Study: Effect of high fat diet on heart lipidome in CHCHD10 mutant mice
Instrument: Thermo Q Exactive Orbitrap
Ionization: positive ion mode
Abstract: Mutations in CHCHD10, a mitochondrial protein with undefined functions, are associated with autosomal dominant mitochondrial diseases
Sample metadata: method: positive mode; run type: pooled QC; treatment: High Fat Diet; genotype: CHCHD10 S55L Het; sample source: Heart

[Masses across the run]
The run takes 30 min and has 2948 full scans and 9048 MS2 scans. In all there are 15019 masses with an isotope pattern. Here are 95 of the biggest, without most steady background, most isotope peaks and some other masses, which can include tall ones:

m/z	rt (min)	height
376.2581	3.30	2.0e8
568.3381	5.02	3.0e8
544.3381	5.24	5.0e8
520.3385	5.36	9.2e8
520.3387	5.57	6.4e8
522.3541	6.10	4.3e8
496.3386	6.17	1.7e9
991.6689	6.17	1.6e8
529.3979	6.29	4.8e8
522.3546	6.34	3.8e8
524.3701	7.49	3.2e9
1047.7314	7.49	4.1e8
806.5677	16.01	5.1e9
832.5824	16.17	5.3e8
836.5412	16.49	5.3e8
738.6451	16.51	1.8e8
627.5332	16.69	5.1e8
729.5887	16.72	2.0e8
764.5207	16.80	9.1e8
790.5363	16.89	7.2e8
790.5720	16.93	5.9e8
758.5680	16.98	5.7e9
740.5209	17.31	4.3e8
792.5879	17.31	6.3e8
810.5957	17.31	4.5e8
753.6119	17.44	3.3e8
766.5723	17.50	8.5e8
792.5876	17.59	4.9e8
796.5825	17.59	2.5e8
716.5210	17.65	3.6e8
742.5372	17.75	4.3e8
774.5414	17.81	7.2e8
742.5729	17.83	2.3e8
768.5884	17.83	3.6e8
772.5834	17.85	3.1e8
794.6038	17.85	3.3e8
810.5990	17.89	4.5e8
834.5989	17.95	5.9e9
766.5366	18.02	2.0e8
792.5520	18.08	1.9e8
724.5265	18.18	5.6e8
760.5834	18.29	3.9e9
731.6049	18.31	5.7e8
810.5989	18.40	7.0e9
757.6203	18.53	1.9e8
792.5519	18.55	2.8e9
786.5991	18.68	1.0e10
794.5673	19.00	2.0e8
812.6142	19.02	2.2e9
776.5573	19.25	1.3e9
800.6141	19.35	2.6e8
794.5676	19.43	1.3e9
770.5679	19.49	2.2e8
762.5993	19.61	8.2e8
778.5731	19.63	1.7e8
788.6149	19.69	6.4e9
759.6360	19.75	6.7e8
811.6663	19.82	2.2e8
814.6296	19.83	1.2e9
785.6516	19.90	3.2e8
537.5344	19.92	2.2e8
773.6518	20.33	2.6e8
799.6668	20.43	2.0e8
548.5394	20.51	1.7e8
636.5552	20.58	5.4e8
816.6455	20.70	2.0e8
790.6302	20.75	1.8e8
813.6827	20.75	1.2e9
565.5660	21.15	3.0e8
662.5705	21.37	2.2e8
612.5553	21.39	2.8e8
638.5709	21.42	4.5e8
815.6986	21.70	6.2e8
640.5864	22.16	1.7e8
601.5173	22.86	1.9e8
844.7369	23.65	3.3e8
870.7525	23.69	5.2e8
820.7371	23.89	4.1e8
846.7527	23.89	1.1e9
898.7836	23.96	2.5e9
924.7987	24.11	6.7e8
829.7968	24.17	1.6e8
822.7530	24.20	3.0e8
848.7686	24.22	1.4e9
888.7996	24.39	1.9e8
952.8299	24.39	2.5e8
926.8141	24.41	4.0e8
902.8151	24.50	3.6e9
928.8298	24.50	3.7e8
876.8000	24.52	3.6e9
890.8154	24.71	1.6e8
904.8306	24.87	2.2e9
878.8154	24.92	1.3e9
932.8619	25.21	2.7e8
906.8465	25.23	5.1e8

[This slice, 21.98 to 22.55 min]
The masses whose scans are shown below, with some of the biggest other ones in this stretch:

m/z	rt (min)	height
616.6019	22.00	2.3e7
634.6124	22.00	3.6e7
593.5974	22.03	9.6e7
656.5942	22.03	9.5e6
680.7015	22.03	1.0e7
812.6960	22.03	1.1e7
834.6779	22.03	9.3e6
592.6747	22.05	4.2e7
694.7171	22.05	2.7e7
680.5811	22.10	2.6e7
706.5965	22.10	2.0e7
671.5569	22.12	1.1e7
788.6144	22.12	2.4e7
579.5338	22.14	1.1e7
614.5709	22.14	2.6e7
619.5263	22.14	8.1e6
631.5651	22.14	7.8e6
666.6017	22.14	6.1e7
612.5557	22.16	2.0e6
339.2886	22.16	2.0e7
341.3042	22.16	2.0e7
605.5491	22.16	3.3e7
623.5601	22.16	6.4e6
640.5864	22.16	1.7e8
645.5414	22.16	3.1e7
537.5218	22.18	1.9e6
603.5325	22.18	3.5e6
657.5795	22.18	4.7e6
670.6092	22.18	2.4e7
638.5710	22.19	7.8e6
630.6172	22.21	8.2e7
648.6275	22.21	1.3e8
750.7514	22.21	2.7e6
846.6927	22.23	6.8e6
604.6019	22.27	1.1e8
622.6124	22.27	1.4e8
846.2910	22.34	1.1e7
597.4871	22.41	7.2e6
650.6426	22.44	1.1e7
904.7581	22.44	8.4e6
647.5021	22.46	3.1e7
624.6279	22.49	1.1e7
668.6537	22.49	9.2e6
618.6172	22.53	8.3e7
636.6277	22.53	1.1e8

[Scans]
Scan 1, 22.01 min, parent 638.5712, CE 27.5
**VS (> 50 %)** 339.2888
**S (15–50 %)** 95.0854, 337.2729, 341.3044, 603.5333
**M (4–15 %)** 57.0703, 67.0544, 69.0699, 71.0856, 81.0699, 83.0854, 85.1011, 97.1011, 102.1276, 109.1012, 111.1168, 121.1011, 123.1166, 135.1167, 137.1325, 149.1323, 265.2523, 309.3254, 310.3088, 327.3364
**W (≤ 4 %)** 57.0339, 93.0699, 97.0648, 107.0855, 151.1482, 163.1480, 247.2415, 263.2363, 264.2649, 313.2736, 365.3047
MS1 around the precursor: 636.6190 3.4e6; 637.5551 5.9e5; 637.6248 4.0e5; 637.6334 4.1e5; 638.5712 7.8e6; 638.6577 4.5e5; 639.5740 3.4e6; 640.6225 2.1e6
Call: [M+NH4]+ of DG 36:2, C39H72O5 (rule-based lipid annotation). Only the total of carbons and double bonds is known.
Peak formulas, by exact mass: m/z 57.0703 C4H9+; m/z 67.0544 C5H7+; m/z 69.0699 C5H9+; m/z 71.0856 C5H11+; m/z 81.0699 C6H9+; m/z 83.0854 C6H11+; m/z 85.1011 C6H13+; m/z 95.0854 C7H11+; m/z 97.1011 C7H13+; m/z 102.1276 C6H16N+; m/z 109.1012 C8H13+; m/z 111.1168 C8H15+; m/z 121.1011 C9H13+; m/z 123.1166 C9H15+; m/z 135.1167 C10H15+; m/z 137.1325 C10H17+; m/z 149.1323 C11H17+; m/z 265.2523 C18H33O+; m/z 310.3088 C20H40NO+; m/z 337.2729 C21H37O3+; m/z 339.2888 C21H39O3+; m/z 341.3044 C21H41O3+; m/z 603.5333 C39H71O4+ (loss of H2O + NH3)

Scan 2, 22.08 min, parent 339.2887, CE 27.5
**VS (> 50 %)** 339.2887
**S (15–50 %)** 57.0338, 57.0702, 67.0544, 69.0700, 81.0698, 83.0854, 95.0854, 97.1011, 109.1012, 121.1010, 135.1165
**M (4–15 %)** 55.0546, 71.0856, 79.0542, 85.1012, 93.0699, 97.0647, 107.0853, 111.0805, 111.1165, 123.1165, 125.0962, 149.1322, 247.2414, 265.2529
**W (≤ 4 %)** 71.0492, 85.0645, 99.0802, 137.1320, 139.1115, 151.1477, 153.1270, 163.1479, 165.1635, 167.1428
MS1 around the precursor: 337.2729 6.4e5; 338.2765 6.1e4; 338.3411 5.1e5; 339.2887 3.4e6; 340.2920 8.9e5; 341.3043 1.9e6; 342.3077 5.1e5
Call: The ion is C21H39O3+. Class: Glycerolipids.
Peak formulas, by exact mass: m/z 55.0546 C4H7+; m/z 57.0338 C3H5O+; m/z 57.0702 C4H9+; m/z 67.0544 C5H7+; m/z 69.0700 C5H9+; m/z 71.0492 C4H7O+; m/z 71.0856 C5H11+; m/z 79.0542 C6H7+; m/z 81.0698 C6H9+; m/z 83.0854 C6H11+; m/z 85.0645 C5H9O+; m/z 85.1012 C6H13+; m/z 93.0699 C7H9+; m/z 95.0854 C7H11+; m/z 97.0647 C6H9O+; m/z 97.1011 C7H13+; m/z 99.0802 C6H11O+; m/z 107.0853 C8H11+; m/z 109.1012 C8H13+; m/z 111.0805 C7H11O+; m/z 111.1165 C8H15+; m/z 121.1010 C9H13+; m/z 123.1165 C9H15+; m/z 125.0962 C8H13O+; m/z 135.1165 C10H15+; m/z 137.1320 C10H17+; m/z 139.1115 C9H15O+; m/z 149.1322 C11H17+; m/z 151.1477 C11H19+; m/z 153.1270 C10H17O+; m/z 163.1479 C12H19+; m/z 165.1635 C12H21+; m/z 167.1428 C11H19O+; m/z 247.2414 C18H31+ (loss of C3H8O3); m/z 265.2529 C18H33O+ (loss of C3H6O2); m/z 339.2887 C21H39O3+ (precursor)

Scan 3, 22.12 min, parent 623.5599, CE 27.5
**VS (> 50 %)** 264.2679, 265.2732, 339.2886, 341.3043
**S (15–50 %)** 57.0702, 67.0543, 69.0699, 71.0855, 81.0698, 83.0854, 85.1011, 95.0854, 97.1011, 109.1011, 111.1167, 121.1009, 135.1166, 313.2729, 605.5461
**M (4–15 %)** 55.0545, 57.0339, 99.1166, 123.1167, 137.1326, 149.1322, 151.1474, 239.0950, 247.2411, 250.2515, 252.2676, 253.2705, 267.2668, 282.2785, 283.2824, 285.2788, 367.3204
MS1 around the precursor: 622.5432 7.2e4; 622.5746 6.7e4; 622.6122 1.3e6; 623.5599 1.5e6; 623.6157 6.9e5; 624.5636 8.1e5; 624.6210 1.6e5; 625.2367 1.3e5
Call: Tentative composition C39H75O5+.
Peak formulas, by exact mass: m/z 55.0545 C4H7+; m/z 57.0339 C3H5O+; m/z 57.0702 C4H9+; m/z 67.0543 C5H7+; m/z 69.0699 C5H9+; m/z 71.0855 C5H11+; m/z 81.0698 C6H9+; m/z 83.0854 C6H11+; m/z 85.1011 C6H13+; m/z 95.0854 C7H11+; m/z 97.1011 C7H13+; m/z 99.1166 C7H15+; m/z 109.1011 C8H13+; m/z 111.1167 C8H15+; m/z 121.1009 C9H13+; m/z 123.1167 C9H15+; m/z 135.1166 C10H15+; m/z 137.1326 C10H17+; m/z 149.1322 C11H17+; m/z 151.1474 C11H19+; m/z 247.2411 C18H31+; m/z 267.2668 C18H35O+; m/z 285.2788 C18H37O2+; m/z 313.2729 C19H37O3+; m/z 339.2886 C21H39O3+; m/z 341.3043 C21H41O3+; m/z 367.3204 C23H43O3+

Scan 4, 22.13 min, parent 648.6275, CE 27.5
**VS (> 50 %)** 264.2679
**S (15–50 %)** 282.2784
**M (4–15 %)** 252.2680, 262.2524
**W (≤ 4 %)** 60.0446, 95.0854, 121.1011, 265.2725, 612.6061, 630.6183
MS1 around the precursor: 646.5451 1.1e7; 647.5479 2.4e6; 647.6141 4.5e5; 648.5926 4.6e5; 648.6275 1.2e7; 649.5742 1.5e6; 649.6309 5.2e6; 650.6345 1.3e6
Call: Level 3: Cer 18:1;O2/24:1 | C42H81NO3 | [M+H]+.
Peak formulas, by exact mass: m/z 252.2680 C17H34N+; m/z 262.2524 C18H32N+; m/z 264.2679 C18H34N+; m/z 282.2784 C18H36NO+

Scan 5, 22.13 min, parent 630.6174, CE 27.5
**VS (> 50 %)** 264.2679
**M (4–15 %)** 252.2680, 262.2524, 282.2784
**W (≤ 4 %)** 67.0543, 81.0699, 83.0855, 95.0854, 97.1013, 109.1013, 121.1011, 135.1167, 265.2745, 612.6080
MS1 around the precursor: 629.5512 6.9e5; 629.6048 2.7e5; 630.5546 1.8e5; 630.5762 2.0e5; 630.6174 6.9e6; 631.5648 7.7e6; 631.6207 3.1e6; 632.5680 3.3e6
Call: Elutes with scan 4, and the two masses fit one molecule, C42H81NO3, as [M+H]+ there and [M+H-H2O]+ here. [M+H-H2O]+ of Cer 18:1;O2/24:1, C42H81NO3 (rule-based lipid annotation).
Peak formulas, by exact mass: m/z 252.2680 C17H34N+; m/z 262.2524 C18H32N+; m/z 264.2679 C18H34N+; m/z 282.2784 C18H36NO+

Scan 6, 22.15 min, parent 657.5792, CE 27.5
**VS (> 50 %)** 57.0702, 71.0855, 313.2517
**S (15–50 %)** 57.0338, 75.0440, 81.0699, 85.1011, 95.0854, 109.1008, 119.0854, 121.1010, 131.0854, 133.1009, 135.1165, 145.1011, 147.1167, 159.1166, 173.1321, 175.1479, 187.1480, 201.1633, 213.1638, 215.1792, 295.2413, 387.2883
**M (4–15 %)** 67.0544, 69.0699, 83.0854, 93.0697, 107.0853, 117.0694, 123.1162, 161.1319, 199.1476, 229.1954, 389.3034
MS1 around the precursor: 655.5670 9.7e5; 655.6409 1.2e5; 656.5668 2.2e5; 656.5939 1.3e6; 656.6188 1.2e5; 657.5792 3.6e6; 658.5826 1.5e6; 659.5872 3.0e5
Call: The ion is C43H77O4+. Class: Glycerolipids.
Peak formulas, by exact mass: m/z 57.0338 C3H5O+; m/z 57.0702 C4H9+; m/z 67.0544 C5H7+; m/z 69.0699 C5H9+; m/z 71.0855 C5H11+; m/z 75.0440 C3H7O2+; m/z 81.0699 C6H9+; m/z 83.0854 C6H11+; m/z 85.1011 C6H13+; m/z 93.0697 C7H9+; m/z 95.0854 C7H11+; m/z 107.0853 C8H11+; m/z 109.1008 C8H13+; m/z 117.0694 C9H9+; m/z 119.0854 C9H11+; m/z 121.1010 C9H13+; m/z 123.1162 C9H15+; m/z 131.0854 C10H11+; m/z 133.1009 C10H13+; m/z 135.1165 C10H15+; m/z 145.1011 C11H13+; m/z 147.1167 C11H15+; m/z 159.1166 C12H15+; m/z 161.1319 C12H17+; m/z 173.1321 C13H17+; m/z 175.1479 C13H19+; m/z 187.1480 C14H19+; m/z 199.1476 C15H19+; m/z 201.1633 C15H21+; m/z 213.1638 C16H21+; m/z 215.1792 C16H23+; m/z 229.1954 C17H25+; m/z 295.2413 C22H31+; m/z 313.2517 C22H33O+; m/z 387.2883 C25H39O3+; m/z 389.3034 C25H41O3+

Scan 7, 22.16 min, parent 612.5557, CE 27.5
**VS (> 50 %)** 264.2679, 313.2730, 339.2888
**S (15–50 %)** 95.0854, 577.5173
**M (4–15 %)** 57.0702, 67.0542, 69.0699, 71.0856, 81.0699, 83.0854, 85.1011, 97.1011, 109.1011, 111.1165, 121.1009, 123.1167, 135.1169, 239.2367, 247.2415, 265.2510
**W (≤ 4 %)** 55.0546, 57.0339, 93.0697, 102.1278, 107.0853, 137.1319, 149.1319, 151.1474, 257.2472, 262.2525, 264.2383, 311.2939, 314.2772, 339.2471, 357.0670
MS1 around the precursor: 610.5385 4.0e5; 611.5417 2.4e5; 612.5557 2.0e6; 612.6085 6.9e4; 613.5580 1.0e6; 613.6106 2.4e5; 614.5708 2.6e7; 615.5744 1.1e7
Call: The ion is C37H74NO5+.
Peak formulas, by exact mass: m/z 57.0702 C4H9+; m/z 67.0542 C5H7+; m/z 69.0699 C5H9+; m/z 71.0856 C5H11+; m/z 81.0699 C6H9+; m/z 83.0854 C6H11+; m/z 85.1011 C6H13+; m/z 95.0854 C7H11+; m/z 97.1011 C7H13+; m/z 109.1011 C8H13+; m/z 111.1165 C8H15+; m/z 121.1009 C9H13+; m/z 123.1167 C9H15+; m/z 135.1169 C10H15+; m/z 239.2367 C16H31O+; m/z 247.2415 C18H31+; m/z 264.2679 C18H34N+; m/z 313.2730 C19H37O3+; m/z 339.2888 C21H39O3+; m/z 577.5173 C37H69O4+ (loss of H2O + NH3)

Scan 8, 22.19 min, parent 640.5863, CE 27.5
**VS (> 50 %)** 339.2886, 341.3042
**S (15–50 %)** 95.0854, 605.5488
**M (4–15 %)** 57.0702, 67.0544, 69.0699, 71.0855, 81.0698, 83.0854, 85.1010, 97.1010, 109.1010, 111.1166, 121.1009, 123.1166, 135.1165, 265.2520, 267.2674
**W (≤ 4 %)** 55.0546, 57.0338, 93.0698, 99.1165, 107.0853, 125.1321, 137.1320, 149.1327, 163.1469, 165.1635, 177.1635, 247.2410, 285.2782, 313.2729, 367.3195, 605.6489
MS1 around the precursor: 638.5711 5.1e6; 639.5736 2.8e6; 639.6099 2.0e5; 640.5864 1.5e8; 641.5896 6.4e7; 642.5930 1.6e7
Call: Elutes with scan 3, and together they fit one molecule, C39H74O5, as [M+H]+ there and [M+NH4]+ here. Lipid: DG 18:0_18:1 (C39H74O5, [M+NH4]+).
Peak formulas, by exact mass: m/z 57.0702 C4H9+; m/z 67.0544 C5H7+; m/z 69.0699 C5H9+; m/z 71.0855 C5H11+; m/z 81.0698 C6H9+; m/z 83.0854 C6H11+; m/z 85.1010 C6H13+; m/z 95.0854 C7H11+; m/z 97.1010 C7H13+; m/z 109.1010 C8H13+; m/z 111.1166 C8H15+; m/z 121.1009 C9H13+; m/z 123.1166 C9H15+; m/z 135.1165 C10H15+; m/z 265.2520 C18H33O+; m/z 267.2674 C18H35O+; m/z 339.2886 C21H39O3+; m/z 341.3042 C21H41O3+; m/z 605.5488 C39H73O4+ (loss of H2O + NH3)

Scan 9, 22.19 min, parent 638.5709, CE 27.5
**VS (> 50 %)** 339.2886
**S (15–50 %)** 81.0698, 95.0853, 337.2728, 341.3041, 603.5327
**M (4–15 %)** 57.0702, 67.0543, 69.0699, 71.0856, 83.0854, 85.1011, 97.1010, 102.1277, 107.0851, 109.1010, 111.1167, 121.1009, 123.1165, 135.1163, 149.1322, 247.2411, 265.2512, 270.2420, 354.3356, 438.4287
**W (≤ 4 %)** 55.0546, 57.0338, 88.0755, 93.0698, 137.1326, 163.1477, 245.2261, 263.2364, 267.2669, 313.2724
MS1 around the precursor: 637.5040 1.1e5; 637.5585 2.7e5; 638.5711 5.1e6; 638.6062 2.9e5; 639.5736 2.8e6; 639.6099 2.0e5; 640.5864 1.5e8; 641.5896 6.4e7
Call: The ion is C39H76NO5+.
Peak formulas, by exact mass: m/z 57.0702 C4H9+; m/z 67.0543 C5H7+; m/z 69.0699 C5H9+; m/z 71.0856 C5H11+; m/z 81.0698 C6H9+; m/z 83.0854 C6H11+; m/z 85.1011 C6H13+; m/z 95.0853 C7H11+; m/z 97.1010 C7H13+; m/z 107.0851 C8H11+; m/z 109.1010 C8H13+; m/z 111.1167 C8H15+; m/z 121.1009 C9H13+; m/z 123.1165 C9H15+; m/z 135.1163 C10H15+; m/z 149.1322 C11H17+; m/z 247.2411 C18H31+; m/z 270.2420 C16H32NO2+; m/z 337.2728 C21H37O3+; m/z 339.2886 C21H39O3+; m/z 341.3041 C21H41O3+; m/z 354.3356 C22H44NO2+; m/z 438.4287 C28H56NO2+; m/z 603.5327 C39H71O4+ (loss of H2O + NH3)

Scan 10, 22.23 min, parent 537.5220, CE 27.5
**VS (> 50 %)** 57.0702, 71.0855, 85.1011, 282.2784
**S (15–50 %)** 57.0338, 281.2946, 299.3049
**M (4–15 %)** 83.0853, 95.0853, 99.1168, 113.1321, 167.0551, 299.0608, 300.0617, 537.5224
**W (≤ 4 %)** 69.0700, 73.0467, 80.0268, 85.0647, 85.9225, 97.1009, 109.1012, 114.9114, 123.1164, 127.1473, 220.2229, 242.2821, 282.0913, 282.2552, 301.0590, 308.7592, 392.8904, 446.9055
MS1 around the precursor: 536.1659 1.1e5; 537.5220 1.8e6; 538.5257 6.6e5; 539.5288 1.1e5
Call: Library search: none. No confident formula. Small ions: 113.1321 C8H17+, 99.1168 C7H15+, 95.0853 C7H11+, 85.1011 C6H13+, 83.0853 C6H11+, 71.0855 C5H11+, 57.0702 C4H9+, 57.0338 C3H5O+.

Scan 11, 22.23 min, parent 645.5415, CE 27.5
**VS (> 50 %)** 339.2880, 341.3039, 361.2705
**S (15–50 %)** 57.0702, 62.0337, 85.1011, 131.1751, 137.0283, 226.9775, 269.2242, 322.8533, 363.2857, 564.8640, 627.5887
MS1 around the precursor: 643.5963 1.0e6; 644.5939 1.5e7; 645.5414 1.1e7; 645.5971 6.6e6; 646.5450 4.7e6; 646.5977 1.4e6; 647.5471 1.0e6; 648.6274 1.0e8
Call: Comes out with scan 8, and together they fit one molecule, C39H74O5, as [M+NH4]+ there and [M+Na]+ here. The ion is then C39H74NaO5+.
Peak formulas, by exact mass: m/z 57.0702 C4H9+; m/z 85.1011 C6H13+; m/z 339.2880 C21H39O3+; m/z 341.3039 C21H41O3+; m/z 361.2705 C21H38NaO3+; m/z 363.2857 C21H40NaO3+

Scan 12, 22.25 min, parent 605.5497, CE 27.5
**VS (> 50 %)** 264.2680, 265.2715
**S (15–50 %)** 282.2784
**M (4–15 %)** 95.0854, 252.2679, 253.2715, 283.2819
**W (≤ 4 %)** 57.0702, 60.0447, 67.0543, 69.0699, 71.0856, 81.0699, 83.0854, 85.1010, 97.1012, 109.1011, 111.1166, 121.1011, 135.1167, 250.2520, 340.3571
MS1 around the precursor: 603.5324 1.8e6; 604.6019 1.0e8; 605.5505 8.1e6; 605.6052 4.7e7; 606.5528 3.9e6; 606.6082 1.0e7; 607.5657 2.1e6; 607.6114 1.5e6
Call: Appears at about the same time as scan 8, whose fragments include this mass, so it may be a piece broken off in the ion source. From this scan alone: The ion is C39H73O4+. This scan alone may not settle the call. Much of the strong signal is not assigned to this ion. The spectrum may be mixed.

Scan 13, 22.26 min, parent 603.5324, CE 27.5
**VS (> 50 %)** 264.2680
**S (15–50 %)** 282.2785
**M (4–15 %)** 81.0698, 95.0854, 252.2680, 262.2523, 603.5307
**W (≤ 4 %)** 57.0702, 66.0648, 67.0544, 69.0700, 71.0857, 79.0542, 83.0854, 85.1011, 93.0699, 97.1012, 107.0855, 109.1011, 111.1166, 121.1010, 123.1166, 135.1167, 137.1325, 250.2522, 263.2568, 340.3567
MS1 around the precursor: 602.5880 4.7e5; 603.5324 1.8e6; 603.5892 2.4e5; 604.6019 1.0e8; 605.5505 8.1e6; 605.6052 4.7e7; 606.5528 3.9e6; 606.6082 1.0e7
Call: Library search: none. No confident formula. Small ions: 95.0854 C7H11+, 81.0698 C6H9+.

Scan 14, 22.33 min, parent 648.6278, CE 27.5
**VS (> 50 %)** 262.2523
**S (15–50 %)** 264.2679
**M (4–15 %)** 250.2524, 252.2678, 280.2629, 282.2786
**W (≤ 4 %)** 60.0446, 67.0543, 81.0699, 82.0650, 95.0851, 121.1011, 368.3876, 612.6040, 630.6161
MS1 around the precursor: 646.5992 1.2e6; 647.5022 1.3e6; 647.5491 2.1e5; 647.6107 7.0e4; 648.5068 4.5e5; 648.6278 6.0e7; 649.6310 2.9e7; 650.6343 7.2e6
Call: [M+H]+ of Cer 42:2;O2, C42H81NO3 (rule-based lipid annotation).
Peak formulas, by exact mass: m/z 250.2524 C17H32N+; m/z 252.2678 C17H34N+; m/z 262.2523 C18H32N+; m/z 264.2679 C18H34N+; m/z 280.2629 C18H34NO+; m/z 282.2786 C18H36NO+

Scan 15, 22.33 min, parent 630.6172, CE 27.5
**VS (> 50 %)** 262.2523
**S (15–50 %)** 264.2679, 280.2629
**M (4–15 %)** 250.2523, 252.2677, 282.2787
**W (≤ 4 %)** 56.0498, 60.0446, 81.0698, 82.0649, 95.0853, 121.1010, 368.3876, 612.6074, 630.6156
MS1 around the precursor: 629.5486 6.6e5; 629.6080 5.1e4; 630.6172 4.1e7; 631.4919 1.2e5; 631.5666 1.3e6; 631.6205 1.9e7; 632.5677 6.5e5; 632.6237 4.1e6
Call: Appears at about the same time as scan 4, and together they fit one molecule, C42H81NO3, as [M+H]+ there and [M+H-H2O]+ here. Fragments are those of a ceramide. Mass fits Cer 42:2;O2, C42H81NO3, as [M+H-H2O]+. Only the total of carbons and double bonds is known.
Peak formulas, by exact mass: m/z 250.2523 C17H32N+; m/z 252.2677 C17H34N+; m/z 262.2523 C18H32N+; m/z 264.2679 C18H34N+; m/z 280.2629 C18H34NO+; m/z 282.2787 C18H36NO+; m/z 630.6156 C42H80NO2+ (precursor)

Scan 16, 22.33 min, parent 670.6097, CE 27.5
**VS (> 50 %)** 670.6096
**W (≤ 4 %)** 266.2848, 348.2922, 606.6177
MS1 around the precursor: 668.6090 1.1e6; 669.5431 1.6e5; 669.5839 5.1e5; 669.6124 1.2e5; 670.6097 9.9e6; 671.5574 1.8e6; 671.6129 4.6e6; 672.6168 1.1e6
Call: This mass peaks at the same time as that of scan 4, and together they fit one molecule, C42H81NO3, as [M+H]+ there and [M+Na]+ here. [M+Na]+ of Cer 42:2;O2, C42H81NO3. Another ion of the same compound would help confirm this.
Peak formulas, by exact mass: m/z 266.2848 C18H36N+; m/z 606.6177 C40H80NO2+ (loss of C2HNaO); m/z 670.6096 C42H81NNaO3+ (precursor)

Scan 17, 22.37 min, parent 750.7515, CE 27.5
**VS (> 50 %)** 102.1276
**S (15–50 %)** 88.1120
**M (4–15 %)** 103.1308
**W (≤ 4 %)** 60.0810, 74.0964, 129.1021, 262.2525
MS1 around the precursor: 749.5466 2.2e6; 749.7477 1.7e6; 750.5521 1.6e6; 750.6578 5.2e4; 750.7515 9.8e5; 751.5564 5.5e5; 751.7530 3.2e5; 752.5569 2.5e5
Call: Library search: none. No confident formula. Small ions: 102.1276 C6H16N+, 88.1120 C5H14N+. The spectrum may be mixed.

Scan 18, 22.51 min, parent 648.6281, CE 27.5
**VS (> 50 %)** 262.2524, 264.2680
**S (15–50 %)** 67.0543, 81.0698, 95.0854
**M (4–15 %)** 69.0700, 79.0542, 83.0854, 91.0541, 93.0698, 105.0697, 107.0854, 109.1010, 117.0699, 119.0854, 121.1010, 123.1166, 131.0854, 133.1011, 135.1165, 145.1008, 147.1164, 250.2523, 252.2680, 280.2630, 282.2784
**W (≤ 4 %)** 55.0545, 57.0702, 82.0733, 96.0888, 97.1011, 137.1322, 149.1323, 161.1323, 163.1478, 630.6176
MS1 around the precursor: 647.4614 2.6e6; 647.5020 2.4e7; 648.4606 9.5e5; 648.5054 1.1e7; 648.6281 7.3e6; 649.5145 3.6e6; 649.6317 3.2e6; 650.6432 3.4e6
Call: [M+H]+ of Cer 42:2;O2, C42H81NO3.
Peak formulas, by exact mass: m/z 67.0543 C5H7+; m/z 69.0700 C5H9+; m/z 79.0542 C6H7+; m/z 81.0698 C6H9+; m/z 83.0854 C6H11+; m/z 91.0541 C7H7+; m/z 93.0698 C7H9+; m/z 95.0854 C7H11+; m/z 105.0697 C8H9+; m/z 107.0854 C8H11+; m/z 109.1010 C8H13+; m/z 117.0699 C9H9+; m/z 119.0854 C9H11+; m/z 121.1010 C9H13+; m/z 123.1166 C9H15+; m/z 131.0854 C10H11+; m/z 133.1011 C10H13+; m/z 135.1165 C10H15+; m/z 145.1008 C11H13+; m/z 147.1164 C11H15+; m/z 250.2523 C17H32N+; m/z 252.2680 C17H34N+; m/z 262.2524 C18H32N+; m/z 264.2680 C18H34N+; m/z 280.2630 C18H34NO+; m/z 282.2784 C18H36NO+

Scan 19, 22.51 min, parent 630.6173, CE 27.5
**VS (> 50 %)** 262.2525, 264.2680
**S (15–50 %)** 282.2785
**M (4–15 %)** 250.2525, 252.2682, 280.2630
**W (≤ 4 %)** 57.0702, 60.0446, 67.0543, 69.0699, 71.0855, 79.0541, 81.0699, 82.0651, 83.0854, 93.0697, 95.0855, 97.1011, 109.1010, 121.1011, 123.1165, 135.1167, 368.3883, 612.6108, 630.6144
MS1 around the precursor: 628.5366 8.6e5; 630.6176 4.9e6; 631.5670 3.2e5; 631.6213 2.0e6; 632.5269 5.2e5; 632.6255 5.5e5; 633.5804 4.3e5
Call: This mass peaks at the same time as that of scan 4, and the two masses fit one molecule, C42H81NO3, as [M+H]+ there and [M+H-H2O]+ here. ceramide; Cer 42:2;O2; C42H81NO3; [M+H-H2O]+.
Peak formulas, by exact mass: m/z 250.2525 C17H32N+; m/z 252.2682 C17H34N+; m/z 262.2525 C18H32N+; m/z 264.2680 C18H34N+; m/z 280.2630 C18H34NO+; m/z 282.2785 C18H36NO+; m/z 630.6144 C42H80NO2+ (precursor)

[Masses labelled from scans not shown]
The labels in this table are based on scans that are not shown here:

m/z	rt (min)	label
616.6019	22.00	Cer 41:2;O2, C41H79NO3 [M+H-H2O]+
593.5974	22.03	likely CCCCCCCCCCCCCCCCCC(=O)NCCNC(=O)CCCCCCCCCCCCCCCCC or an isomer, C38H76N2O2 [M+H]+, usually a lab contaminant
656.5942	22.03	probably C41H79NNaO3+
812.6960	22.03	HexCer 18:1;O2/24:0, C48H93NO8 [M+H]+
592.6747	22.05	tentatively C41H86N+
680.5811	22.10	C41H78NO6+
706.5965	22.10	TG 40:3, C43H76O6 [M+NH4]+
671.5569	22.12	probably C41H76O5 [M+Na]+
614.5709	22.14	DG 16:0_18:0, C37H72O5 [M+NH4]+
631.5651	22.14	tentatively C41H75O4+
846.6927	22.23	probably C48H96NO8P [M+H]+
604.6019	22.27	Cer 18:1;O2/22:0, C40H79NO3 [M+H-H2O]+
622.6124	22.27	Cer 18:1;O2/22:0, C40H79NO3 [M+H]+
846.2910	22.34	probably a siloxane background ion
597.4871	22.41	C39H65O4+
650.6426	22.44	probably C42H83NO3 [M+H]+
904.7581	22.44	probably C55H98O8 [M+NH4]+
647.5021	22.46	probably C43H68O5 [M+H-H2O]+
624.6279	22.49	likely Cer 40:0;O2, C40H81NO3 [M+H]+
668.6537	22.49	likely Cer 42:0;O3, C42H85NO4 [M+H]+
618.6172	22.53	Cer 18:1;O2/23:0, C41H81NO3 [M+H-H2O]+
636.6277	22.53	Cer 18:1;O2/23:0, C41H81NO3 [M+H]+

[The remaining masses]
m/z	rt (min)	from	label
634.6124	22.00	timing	probably [M+H]+ of the molecule that gives 616.6019 (Cer 41:2;O2)
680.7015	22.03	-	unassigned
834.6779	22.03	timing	probably [M+Na]+ of the molecule that gives 812.6960 (HexCer 18:1;O2/24:0)
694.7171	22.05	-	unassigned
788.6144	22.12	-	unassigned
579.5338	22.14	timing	probably [M+H-H2O]+ of the molecule that gives 614.5709 (DG 16:0_18:0)
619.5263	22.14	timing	probably [M+Na]+ of the molecule that gives 614.5709 (DG 16:0_18:0)
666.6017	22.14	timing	probably [M+NH4]+ of the molecule that gives 671.5569 (C41H76O5)
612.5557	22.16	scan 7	C37H74NO5+
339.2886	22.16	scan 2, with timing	C21H39O3+, probably an in-source fragment of the molecule that gives 640.5864 (DG 18:0_18:1)
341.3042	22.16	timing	probably an in-source fragment of the molecule that gives 640.5864 (DG 18:0_18:1)
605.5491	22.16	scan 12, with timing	C39H73O4+, probably an in-source fragment of the molecule that gives 640.5864 (DG 18:0_18:1)
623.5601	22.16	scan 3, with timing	probably [M+H]+ of the molecule that gives 640.5864 (DG 18:0_18:1)
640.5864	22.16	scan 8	DG 18:0_18:1, C39H74O5 [M+NH4]+
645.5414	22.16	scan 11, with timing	probably [M+Na]+ of the molecule that gives 640.5864 (DG 18:0_18:1)
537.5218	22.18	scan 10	unassigned
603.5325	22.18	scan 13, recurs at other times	unassigned (perhaps background, or a peak's tail)
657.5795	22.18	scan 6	C43H77O4+
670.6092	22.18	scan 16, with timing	probably [M+Na]+ of the molecule that gives 648.6275 (Cer 18:1;O2/24:1)
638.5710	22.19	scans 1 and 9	DG 36:2, C39H72O5 [M+NH4]+
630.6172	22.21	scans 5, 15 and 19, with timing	probably [M+H-H2O]+ of the molecule that gives 648.6275 (Cer 18:1;O2/24:1)
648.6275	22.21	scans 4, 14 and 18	Cer 18:1;O2/24:1, C42H81NO3 [M+H]+
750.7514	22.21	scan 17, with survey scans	probably an isotope peak of 749.7477

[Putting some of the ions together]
- At 22.00 min, 2 masses probably come from one molecule, Cer 41:2;O2 (C41H79NO3): 616.6019 [M+H-H2O]+ and 634.6124 [M+H]+.
- At 22.03 min, 2 masses probably come from one molecule, HexCer 18:1;O2/24:0 (C48H93NO8): 812.6960 [M+H]+ and 834.6779 [M+Na]+.
- At 22.12 min, 2 masses probably come from one molecule, C41H76O5: 671.5569 [M+Na]+ and 666.6017 [M+NH4]+.
- At 22.14 min, 3 masses probably come from one molecule, DG 16:0_18:0 (C37H72O5): 614.5709 [M+NH4]+, 619.5263 [M+Na]+ and 579.5338 [M+H-H2O]+.
- At 22.16 min, 6 masses probably come from one molecule, DG 18:0_18:1 (C39H74O5): 640.5864 [M+NH4]+, 623.5601 [M+H]+, 645.5414 [M+Na]+, 339.2886 fragment, 341.3042 fragment and 605.5491 fragment.
- At 22.21 min, 3 masses probably come from one molecule, Cer 18:1;O2/24:1 (C42H81NO3): 648.6275 [M+H]+, 670.6092 [M+Na]+ and 630.6172 [M+H-H2O]+.